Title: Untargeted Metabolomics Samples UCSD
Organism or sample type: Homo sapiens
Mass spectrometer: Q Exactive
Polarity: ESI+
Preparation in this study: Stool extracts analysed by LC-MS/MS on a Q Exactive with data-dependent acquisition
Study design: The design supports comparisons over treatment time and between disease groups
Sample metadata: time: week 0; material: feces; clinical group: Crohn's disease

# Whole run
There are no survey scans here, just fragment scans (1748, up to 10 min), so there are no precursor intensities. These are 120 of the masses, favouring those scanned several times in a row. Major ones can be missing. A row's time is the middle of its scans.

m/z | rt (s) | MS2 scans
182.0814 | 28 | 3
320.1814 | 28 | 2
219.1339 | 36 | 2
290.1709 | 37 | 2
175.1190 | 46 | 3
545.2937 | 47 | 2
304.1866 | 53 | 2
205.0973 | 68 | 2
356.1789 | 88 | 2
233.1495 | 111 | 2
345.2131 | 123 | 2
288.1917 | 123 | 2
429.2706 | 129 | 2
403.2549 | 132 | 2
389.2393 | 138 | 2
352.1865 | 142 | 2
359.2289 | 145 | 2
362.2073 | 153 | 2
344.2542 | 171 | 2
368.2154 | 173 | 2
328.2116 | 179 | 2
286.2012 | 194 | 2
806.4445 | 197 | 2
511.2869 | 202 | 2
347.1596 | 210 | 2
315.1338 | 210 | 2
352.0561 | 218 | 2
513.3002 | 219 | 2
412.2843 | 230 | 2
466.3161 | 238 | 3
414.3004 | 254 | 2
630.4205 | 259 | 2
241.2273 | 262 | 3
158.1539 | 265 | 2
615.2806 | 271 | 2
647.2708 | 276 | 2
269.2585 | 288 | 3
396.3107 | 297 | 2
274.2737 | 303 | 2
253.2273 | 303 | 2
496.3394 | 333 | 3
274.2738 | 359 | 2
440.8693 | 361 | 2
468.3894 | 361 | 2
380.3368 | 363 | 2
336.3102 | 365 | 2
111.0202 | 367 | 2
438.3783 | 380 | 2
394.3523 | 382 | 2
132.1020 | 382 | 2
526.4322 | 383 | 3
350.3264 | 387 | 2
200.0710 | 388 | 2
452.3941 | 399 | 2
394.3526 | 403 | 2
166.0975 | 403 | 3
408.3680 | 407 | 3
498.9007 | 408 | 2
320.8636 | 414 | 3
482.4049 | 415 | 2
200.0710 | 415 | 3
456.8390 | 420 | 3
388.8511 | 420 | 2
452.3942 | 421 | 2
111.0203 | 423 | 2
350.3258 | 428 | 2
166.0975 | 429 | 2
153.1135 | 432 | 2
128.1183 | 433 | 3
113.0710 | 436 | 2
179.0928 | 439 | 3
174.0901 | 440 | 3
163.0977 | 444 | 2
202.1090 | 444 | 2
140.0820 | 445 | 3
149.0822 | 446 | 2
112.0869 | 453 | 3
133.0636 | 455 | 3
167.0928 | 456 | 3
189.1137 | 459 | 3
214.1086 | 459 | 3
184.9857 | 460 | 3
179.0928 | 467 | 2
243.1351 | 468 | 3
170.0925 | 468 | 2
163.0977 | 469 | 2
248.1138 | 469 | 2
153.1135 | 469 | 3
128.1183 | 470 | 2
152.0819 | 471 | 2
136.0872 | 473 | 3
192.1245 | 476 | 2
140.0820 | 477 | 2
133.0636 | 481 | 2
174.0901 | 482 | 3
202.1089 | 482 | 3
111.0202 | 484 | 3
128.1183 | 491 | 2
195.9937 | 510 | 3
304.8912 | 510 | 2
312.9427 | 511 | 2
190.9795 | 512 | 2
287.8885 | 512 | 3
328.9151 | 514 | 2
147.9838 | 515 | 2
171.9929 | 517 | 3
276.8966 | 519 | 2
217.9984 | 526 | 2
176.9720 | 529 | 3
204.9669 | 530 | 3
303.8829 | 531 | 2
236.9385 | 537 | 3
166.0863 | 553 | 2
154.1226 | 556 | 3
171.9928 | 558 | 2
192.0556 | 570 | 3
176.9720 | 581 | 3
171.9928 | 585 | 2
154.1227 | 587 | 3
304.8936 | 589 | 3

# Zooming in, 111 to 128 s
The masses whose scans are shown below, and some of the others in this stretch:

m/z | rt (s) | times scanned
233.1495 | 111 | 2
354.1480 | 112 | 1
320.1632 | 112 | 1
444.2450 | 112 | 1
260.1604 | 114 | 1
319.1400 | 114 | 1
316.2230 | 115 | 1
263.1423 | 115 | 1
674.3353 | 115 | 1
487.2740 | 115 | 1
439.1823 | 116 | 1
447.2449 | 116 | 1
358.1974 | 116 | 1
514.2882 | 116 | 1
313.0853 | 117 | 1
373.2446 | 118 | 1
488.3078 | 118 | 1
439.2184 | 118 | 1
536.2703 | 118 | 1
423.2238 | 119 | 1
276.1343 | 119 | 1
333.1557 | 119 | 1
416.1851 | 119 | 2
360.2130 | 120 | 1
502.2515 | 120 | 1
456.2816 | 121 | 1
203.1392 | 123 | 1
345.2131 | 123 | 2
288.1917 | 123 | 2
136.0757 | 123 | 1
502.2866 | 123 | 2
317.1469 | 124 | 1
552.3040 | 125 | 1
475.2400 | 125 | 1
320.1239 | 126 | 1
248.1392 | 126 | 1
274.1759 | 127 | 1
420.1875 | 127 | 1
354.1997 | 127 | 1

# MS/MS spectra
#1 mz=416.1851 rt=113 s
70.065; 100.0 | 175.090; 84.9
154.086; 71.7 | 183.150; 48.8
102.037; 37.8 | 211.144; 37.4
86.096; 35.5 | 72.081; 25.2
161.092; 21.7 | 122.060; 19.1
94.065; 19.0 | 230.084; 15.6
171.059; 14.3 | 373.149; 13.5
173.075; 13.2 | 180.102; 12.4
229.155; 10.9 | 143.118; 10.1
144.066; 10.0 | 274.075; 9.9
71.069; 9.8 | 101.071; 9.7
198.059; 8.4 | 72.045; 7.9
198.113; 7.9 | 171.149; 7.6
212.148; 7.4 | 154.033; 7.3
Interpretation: Tentative formulas, best first: C18H30N3O6S+ 0.42. Small ions: 171.149 C9H19N2O+, 161.092 C6H13N2O3+, 154.086 C8H12NO2+, 144.066 C6H10NO3+, 143.118 C7H15N2O+, 122.060 C7H8NO+, 101.071 C4H9N2O+, 94.065 C6H8N+, 86.096 C5H12N+, 72.081 C4H10N+, 72.045 C3H6NO+, 70.065 C4H8N+.

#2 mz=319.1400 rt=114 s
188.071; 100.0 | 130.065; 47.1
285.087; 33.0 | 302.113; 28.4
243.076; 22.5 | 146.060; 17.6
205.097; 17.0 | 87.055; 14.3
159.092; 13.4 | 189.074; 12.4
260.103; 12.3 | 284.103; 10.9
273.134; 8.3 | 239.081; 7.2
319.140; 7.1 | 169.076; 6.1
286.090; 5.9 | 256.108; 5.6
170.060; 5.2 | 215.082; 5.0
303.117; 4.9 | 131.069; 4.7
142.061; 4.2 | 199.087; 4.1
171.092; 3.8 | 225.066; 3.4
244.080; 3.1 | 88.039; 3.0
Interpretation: Likely Asn-Trp, NC(=O)CC(N)C(=O)NC(Cc1c[nH]c2ccccc12)C(=O)O or a close isomer (C15H18N4O4, [M+H]+). Class: Carboxylic acids and derivatives.
Peak assignments:
  87.055 C3H7N2O+
  130.065 C9H8N+
  142.061 C5H8N3O2+
  146.060 C9H8NO+
  159.092 C10H11N2+
  169.076 C11H9N2+
  170.060 C11H8NO+
  188.071 C11H10NO2+
  199.087 C12H11N2O+
  205.097 C11H13N2O2+
  215.082 C12H11N2O2+
  239.081 C14H11N2O2+
  243.076 C13H11N2O3+ (C2H8N2O lost)
  256.108 C14H14N3O2+ (CH5NO2 lost)
  260.103 C13H14N3O3+ (C2H5NO lost)
  273.134 C14H17N4O2+ (CH2O2 lost)
  284.103 C15H14N3O3+ (H2O + NH3 lost)
  302.113 C15H16N3O4+ (NH3 lost)
  319.140 C15H19N4O4+ (precursor)

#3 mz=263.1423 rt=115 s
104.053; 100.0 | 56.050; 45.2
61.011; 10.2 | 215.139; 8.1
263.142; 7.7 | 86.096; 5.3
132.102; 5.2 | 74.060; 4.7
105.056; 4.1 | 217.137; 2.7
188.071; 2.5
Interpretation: C11H23N2O3S+; most likely C11H22N2O3S as [M+H]+. No structure assigned. Class: Carboxylic acids and derivatives.
Chance of each structure for C11H22N2O3S [M+H]+:
  methionylisoleucine, CCC(C)C(NC(=O)C(N)CCSC)C(=O)O 42%
  Met-Leu, CSCCC(N)C(=O)NC(CC(C)C)C(=O)O 17%
  other 41%
Peak assignments:
  56.050 C3H6N+
  61.011 C2H5S+
  74.060 C3H8NO+
  86.096 C5H12N+
  104.053 C4H10NS+
  132.102 C6H14NO2+
  215.139 C10H19N2O3+ (CH4S lost)
  263.142 C11H23N2O3S+ (precursor)

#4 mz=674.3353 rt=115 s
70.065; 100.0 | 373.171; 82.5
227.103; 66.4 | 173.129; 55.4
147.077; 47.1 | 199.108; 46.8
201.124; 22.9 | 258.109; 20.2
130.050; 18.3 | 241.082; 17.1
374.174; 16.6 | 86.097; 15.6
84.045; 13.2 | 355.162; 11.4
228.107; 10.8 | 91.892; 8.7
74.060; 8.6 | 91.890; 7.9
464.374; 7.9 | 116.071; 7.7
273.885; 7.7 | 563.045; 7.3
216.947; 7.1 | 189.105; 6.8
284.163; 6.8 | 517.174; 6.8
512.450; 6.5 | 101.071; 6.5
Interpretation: Small ions: 173.129 C8H17N2O2+, 147.077 C5H11N2O3+, 130.050 C5H8NO3+, 116.071 C5H10NO2+, 101.071 C4H9N2O+, 86.097 C5H12N+, 84.045 C4H6NO+, 74.060 C3H8NO+, 70.065 C4H8N+.

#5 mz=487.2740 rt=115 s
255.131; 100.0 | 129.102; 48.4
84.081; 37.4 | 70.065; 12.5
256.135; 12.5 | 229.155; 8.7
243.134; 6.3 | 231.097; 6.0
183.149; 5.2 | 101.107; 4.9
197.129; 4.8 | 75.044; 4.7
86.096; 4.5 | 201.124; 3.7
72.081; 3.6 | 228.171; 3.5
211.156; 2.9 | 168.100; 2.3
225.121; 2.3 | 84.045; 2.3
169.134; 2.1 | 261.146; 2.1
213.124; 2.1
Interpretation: C20H40N4NaO8+; most likely C10H20N2O4 as [2M+Na]+. No structure assigned. Class: Carboxylic acids and derivatives. This ion alone may not settle the call.
Peak assignments:
  70.065 C4H8N+
  75.044 C3H7O2+
  84.081 C5H10N+
  86.096 C5H12N+
  101.107 C5H13N2+
  129.102 C6H13N2O+
  183.149 C10H19N2O+
  197.129 C10H17N2O2+
  229.155 C11H21N2O3+
  231.097 C9H15N2O5+
  243.134 C11H19N2O4+
  255.131 C10H20N2NaO4+

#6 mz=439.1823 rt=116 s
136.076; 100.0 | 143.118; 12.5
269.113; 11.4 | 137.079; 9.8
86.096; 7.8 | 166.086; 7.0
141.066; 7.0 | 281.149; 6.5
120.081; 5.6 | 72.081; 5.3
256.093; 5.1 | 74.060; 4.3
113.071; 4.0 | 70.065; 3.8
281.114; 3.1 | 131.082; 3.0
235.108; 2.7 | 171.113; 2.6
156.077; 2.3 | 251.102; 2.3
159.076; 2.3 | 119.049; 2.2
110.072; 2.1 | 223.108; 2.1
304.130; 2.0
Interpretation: Tentative formulas, best first: C19H27N4O8+ 0.35. Small ions: 166.086 C9H12NO2+, 143.118 C7H15N2O+, 141.066 C6H9N2O2+, 136.076 C8H10NO+, 120.081 C8H10N+, 86.096 C5H12N+, 72.081 C4H10N+.

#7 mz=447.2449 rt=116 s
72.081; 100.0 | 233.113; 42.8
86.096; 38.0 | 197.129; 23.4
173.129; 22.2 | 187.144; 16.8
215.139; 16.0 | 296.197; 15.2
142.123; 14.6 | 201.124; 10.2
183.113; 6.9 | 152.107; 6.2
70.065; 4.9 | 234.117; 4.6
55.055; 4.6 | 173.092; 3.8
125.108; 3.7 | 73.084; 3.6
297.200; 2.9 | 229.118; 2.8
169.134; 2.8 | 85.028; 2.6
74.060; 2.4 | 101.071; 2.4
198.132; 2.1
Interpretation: C19H35N4O8+; most likely C19H34N4O8 as [M+H]+. No structure assigned. Class: Polypeptides.
Chance of each structure for C19H34N4O8 [M+H]+:
  CCC(C)C(N)C(=O)NC(C(=O)NC(C(=O)NC(CC(=O)O)C(=O)O)C(C)C)C(C)O (in silico) 14%
  other 86%
Peak assignments:
  55.055 C4H7+
  70.065 C4H8N+
  72.081 C4H10N+
  86.096 C5H12N+
  142.123 C8H16NO+
  152.107 C9H14NO+
  173.129 C8H17N2O2+
  183.113 C9H15N2O2+
  187.144 C9H19N2O2+
  197.129 C10H17N2O2+
  201.124 C9H17N2O3+
  215.139 C10H19N2O3+
  233.113 C9H17N2O5+
  296.197 C15H26N3O3+

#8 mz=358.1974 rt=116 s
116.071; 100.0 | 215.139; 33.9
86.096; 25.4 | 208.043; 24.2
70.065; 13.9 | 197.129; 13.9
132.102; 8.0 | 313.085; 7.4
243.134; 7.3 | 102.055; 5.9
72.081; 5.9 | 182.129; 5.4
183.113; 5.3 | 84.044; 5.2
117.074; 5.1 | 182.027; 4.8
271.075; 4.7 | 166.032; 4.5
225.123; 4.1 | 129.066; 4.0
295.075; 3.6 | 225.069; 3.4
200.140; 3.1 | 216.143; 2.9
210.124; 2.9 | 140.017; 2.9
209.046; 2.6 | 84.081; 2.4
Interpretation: Tentatively Glu-Leu-Pro, CC(C)CC(NC(=O)C(N)CCC(=O)O)C(=O)N1CCCC1C(=O)O or a related isomer (C16H27N3O6, [M+H]+).
Chance of each structure for C16H27N3O6 [M+H]+:
  Glu-Leu-Pro, CC(C)CC(NC(=O)C(N)CCC(=O)O)C(=O)N1CCCC1C(=O)O 40%
  Glu-Ile-Pro, CCC(C)C(NC(=O)C(N)CCC(=O)O)C(=O)N1CCCC1C(=O)O 5%
  other 55%
Peak assignments:
  70.065 C4H8N+
  72.081 C4H10N+
  84.044 C4H6NO+
  86.096 C5H12N+
  102.055 C4H8NO2+
  116.071 C5H10NO2+
  129.066 C5H9N2O2+
  132.102 C6H14NO2+
  182.129 C9H16N3O+
  183.113 C9H15N2O2+
  197.129 C10H17N2O2+
  215.139 C10H19N2O3+
  225.123 C11H17N2O3+
  243.134 C11H19N2O4+

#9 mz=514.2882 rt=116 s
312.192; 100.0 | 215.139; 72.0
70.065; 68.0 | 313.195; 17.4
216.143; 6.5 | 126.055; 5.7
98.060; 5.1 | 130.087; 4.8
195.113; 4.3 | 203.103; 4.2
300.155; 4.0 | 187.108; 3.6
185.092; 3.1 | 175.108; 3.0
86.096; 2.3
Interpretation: C23H40N5O8+; most likely C23H39N5O8 as [M+H]+. No structure assigned.
Chance of each structure for C23H39N5O8 [M+H]+:
  CC(C)C(NC(=O)C1CCCN1C(=O)C1CCCN1C(=O)C(NC(=O)C(N)C(C)O)C(C)O)C(=O)O (in silico) 22%
  other 78%
Peak assignments:
  70.065 C4H8N+
  98.060 C5H8NO+
  126.055 C6H8NO2+
  130.087 C6H12NO2+
  195.113 C10H15N2O2+
  203.103 C8H15N2O4+
  215.139 C10H19N2O3+
  300.155 C13H22N3O5+
  312.192 C15H26N3O4+

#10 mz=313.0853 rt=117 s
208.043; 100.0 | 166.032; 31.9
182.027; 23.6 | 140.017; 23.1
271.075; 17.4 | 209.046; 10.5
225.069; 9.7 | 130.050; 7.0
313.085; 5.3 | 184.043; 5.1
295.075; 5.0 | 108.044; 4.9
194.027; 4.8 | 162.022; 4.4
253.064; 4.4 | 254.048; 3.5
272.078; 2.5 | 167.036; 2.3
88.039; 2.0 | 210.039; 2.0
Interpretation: Likely Acetaminophen mercapturate, CC(=O)Nc1ccc(O)c(SCC(NC(C)=O)C(=O)O)c1 (C13H16N2O5S, [M+H]+). Class: Carboxylic acids and derivatives.
Chance of each structure for C13H16N2O5S [M+H]+:
  Acetaminophen mercapturate, CC(=O)Nc1ccc(O)c(SCC(NC(C)=O)C(=O)O)c1 75%
  other 25%
Peak assignments:
  108.044 C6H6NO+
  130.050 C5H8NO3+ (*CC(NC(C)=O)C(=O)O)
  140.017 C6H6NOS+
  162.022 C5H8NO3S+ (*SCC(NC(C)=O)C(=O)O)
  166.032 C8H8NOS+
  182.027 C8H8NO2S+ (*Sc1cc(NC(C)=O)ccc1O)
  184.043 C8H10NO2S+ (*Sc1cc(NC(C)=O)ccc1O)
  194.027 C9H8NO2S+
  208.043 C10H10NO2S+
  225.069 C10H13N2O2S+ (C3H4O3 lost)
  253.064 C11H13N2O3S+ (C2H4O2 lost)
  271.075 C11H15N2O4S+ (C2H2O lost)
  295.075 C13H15N2O4S+ (H2O lost)
  313.085 C13H17N2O5S+ (precursor)

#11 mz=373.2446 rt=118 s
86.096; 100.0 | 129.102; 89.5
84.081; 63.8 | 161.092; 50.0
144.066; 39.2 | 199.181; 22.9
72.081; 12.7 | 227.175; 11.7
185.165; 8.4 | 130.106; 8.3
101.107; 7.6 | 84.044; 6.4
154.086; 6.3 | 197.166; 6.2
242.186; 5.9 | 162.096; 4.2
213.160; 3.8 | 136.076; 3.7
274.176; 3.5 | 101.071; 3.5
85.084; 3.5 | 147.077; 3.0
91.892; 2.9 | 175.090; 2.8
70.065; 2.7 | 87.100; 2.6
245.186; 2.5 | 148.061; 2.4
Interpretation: C17H33N4O5+; most likely C17H32N4O5 as [M+H]+. No structure assigned.
Peak assignments:
  72.081 C4H10N+
  84.044 C4H6NO+
  84.081 C5H10N+
  86.096 C5H12N+
  101.107 C5H13N2+
  129.102 C6H13N2O+
  144.066 C6H10NO3+
  154.086 C8H12NO2+
  161.092 C6H13N2O3+
  185.165 C10H21N2O+
  197.166 C11H21N2O+
  199.181 C11H23N2O+
  227.175 C12H23N2O2+
  242.186 C12H24N3O2+

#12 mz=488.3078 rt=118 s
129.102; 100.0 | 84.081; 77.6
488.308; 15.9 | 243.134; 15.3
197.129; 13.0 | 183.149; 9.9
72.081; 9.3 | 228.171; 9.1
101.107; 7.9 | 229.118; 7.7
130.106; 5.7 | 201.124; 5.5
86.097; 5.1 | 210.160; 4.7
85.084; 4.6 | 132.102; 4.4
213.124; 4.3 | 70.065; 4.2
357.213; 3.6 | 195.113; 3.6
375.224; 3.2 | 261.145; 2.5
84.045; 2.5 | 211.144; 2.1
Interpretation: C22H42N5O7+; most likely C22H41N5O7 as [M+H]+. No structure assigned.
Peak assignments:
  70.065 C4H8N+
  72.081 C4H10N+
  84.081 C5H10N+
  86.097 C5H12N+
  101.107 C5H13N2+
  129.102 C6H13N2O+
  132.102 C6H14NO2+
  183.149 C10H19N2O+
  197.129 C10H17N2O2+
  201.124 C9H17N2O3+
  210.160 C11H20N3O+
  213.124 C10H17N2O3+
  228.171 C11H22N3O2+
  229.118 C10H17N2O4+
  243.134 C11H19N2O4+
  488.308 C22H42N5O7+ (precursor)

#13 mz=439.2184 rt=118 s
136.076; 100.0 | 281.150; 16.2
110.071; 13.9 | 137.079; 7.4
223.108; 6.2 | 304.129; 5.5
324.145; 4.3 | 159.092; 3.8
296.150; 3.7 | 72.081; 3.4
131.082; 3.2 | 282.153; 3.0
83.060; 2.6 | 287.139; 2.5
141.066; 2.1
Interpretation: C20H31N4O7+; most likely C20H30N4O7 as [M+H]+. No structure assigned.
Peak assignments:
  110.071 C5H8N3+
  136.076 C8H10NO+
  223.108 C11H15N2O3+
  281.150 C14H21N2O4+
  304.129 C15H18N3O4+
  324.145 C16H22NO6+

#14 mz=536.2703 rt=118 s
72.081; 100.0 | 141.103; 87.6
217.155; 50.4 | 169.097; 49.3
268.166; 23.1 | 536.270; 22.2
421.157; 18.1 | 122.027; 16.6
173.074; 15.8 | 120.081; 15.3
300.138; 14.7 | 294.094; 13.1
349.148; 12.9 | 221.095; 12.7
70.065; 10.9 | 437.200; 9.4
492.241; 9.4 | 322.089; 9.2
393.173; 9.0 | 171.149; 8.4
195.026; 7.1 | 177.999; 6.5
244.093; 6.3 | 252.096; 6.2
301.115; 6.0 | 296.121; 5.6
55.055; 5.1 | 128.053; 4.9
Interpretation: Elutes with scan 9, and the two masses fit one molecule, C23H39N5O8, as [M+H]+ there and [M+Na]+ here. The ion is then C23H39N5NaO8+.
Peak assignments:
  55.055 C4H7+
  70.065 C4H8N+
  72.081 C4H10N+
  120.081 C8H10N+
  141.103 C7H13N2O+
  169.097 C8H13N2O2+
  171.149 C9H19N2O+
  195.026 C7H8NaO5+
  217.155 C10H21N2O3+
  221.095 C16H13O+
  244.093 C9H14N3O5+
  252.096 C9H15N3NaO4+
  268.166 C13H22N3O3+
  294.094 C9H16N3O8+
  301.115 C11H17N4O6+
  322.089 C13H17NNaO7+
  349.148 C14H22N4NaO5+
  437.200 C18H30N4NaO7+ (C5H9NO lost)
  536.270 C23H39N5NaO8+ (precursor)

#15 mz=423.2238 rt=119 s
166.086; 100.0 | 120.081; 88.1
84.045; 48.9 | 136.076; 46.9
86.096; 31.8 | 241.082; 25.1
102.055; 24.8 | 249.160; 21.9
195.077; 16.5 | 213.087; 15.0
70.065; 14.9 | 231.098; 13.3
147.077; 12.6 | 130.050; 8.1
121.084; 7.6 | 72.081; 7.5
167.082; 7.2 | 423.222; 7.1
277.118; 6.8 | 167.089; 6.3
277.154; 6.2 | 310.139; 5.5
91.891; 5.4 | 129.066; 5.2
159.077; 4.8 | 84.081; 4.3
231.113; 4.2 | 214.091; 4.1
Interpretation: C20H31N4O6+; most likely C20H30N4O6 as [M+H]+. No structure assigned.
Peak assignments:
  70.065 C4H8N+
  72.081 C4H10N+
  84.045 C4H6NO+
  84.081 C5H10N+
  86.096 C5H12N+
  102.055 C4H8NO2+
  120.081 C8H10N+
  129.066 C5H9N2O2+
  130.050 C5H8NO3+
  136.076 C8H10NO+
  147.077 C5H11N2O3+
  159.077 C6H11N2O3+
  166.086 C9H12NO2+
  167.082 C8H11N2O2+
  195.077 C9H11N2O3+
  213.087 C9H13N2O4+
  231.098 C9H15N2O5+
  231.113 C13H15N2O2+
  241.082 C10H13N2O5+
  249.160 C14H21N2O2+
  277.118 C14H17N2O4+
  277.154 C15H21N2O3+
  310.139 C14H20N3O5+
  423.222 C20H31N4O6+ (precursor)

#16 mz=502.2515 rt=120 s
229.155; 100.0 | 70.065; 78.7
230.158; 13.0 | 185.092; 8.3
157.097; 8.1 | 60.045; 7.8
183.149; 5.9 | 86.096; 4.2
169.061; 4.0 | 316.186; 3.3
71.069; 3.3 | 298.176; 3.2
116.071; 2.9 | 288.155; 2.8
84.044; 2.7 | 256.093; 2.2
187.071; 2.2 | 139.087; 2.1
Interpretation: C21H36N5O9+; most likely C21H35N5O9 as [M+H]+. No structure assigned.
Peak assignments:
  60.045 C2H6NO+
  70.065 C4H8N+
  86.096 C5H12N+
  157.097 C7H13N2O2+
  169.061 C7H9N2O3+
  183.149 C10H19N2O+
  185.092 C8H13N2O3+
  229.155 C11H21N2O3+

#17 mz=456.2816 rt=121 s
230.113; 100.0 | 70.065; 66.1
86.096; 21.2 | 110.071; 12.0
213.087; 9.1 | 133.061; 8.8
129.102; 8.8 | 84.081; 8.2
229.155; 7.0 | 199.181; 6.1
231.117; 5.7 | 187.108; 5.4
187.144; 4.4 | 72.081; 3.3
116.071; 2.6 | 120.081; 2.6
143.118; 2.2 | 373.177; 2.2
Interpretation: Ion formula C21H38N5O6+; adduct and structure open. Class: Polypeptides.
Peak assignments:
  70.065 C4H8N+
  84.081 C5H10N+
  86.096 C5H12N+
  110.071 C5H8N3+
  129.102 C6H13N2O+
  133.061 C4H9N2O3+
  187.108 C8H15N2O3+
  187.144 C9H19N2O2+
  199.181 C11H23N2O+
  213.087 C9H13N2O4+
  229.155 C11H21N2O3+
  230.113 C9H16N3O4+

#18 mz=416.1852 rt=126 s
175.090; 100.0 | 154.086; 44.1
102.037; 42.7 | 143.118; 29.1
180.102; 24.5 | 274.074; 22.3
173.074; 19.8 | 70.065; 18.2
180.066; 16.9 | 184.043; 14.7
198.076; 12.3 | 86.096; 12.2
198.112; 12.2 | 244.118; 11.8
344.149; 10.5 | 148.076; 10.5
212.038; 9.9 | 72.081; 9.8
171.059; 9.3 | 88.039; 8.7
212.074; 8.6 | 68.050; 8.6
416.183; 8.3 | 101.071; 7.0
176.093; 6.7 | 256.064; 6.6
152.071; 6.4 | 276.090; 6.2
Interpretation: Tentative formulas, best first: C18H30N3O6S+ 0.39. Small ions: 154.086 C8H12NO2+, 152.071 C8H10NO2+, 143.118 C7H15N2O+, 101.071 C4H9N2O+, 88.039 C3H6NO2+, 86.096 C5H12N+, 72.081 C4H10N+, 70.065 C4H8N+, 68.050 C4H6N+.

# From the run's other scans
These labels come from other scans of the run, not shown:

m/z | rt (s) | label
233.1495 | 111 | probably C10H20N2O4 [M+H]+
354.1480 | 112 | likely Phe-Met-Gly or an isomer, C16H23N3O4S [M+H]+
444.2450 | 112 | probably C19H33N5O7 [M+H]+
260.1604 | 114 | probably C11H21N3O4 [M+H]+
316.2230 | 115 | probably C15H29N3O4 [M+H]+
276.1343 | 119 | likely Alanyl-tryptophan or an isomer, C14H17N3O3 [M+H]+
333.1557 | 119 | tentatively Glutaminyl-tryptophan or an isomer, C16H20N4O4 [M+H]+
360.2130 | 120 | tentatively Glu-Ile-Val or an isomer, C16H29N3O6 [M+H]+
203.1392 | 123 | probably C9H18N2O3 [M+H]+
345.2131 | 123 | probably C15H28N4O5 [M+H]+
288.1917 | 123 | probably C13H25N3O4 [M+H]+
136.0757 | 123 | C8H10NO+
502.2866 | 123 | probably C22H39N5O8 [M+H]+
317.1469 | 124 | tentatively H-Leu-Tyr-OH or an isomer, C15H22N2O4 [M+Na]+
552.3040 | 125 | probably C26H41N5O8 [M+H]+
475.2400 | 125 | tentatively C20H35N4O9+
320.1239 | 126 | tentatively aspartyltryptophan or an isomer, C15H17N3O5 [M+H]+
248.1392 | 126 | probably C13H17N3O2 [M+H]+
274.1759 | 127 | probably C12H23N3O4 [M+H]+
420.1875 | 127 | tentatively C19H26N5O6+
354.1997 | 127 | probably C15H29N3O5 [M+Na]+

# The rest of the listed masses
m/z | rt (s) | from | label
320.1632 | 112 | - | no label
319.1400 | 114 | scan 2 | likely Asn-Trp or an isomer, C15H18N4O4 [M+H]+
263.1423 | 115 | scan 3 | probably C11H22N2O3S [M+H]+
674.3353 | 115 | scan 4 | no label
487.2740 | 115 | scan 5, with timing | probably [2M+Na]+ of the molecule that gives 233.1495 (C10H20N2O4)
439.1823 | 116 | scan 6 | no label
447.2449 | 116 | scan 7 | probably C19H34N4O8 [M+H]+
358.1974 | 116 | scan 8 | tentatively Glu-Leu-Pro or an isomer, C16H27N3O6 [M+H]+
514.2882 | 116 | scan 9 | probably C23H39N5O8 [M+H]+
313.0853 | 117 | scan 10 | likely Acetaminophen mercapturate, C13H16N2O5S [M+H]+
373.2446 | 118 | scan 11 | probably C17H32N4O5 [M+H]+
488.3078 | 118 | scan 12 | probably C22H41N5O7 [M+H]+
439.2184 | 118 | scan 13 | probably C20H30N4O7 [M+H]+
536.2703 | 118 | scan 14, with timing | probably [M+Na]+ of the molecule that gives 514.2882 (C23H39N5O8)
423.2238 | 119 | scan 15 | probably C20H30N4O6 [M+H]+
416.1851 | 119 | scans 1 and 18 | no label
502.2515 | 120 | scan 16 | probably C21H35N5O9 [M+H]+
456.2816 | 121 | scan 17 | C21H38N5O6+

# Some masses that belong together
- At 111 s, 2 masses probably come from one molecule, C10H20N2O4: 233.1495 [M+H]+ and 487.2740 [2M+Na]+.
- At 116 s, 2 masses probably come from one molecule, C23H39N5O8: 514.2882 [M+H]+ and 536.2703 [M+Na]+.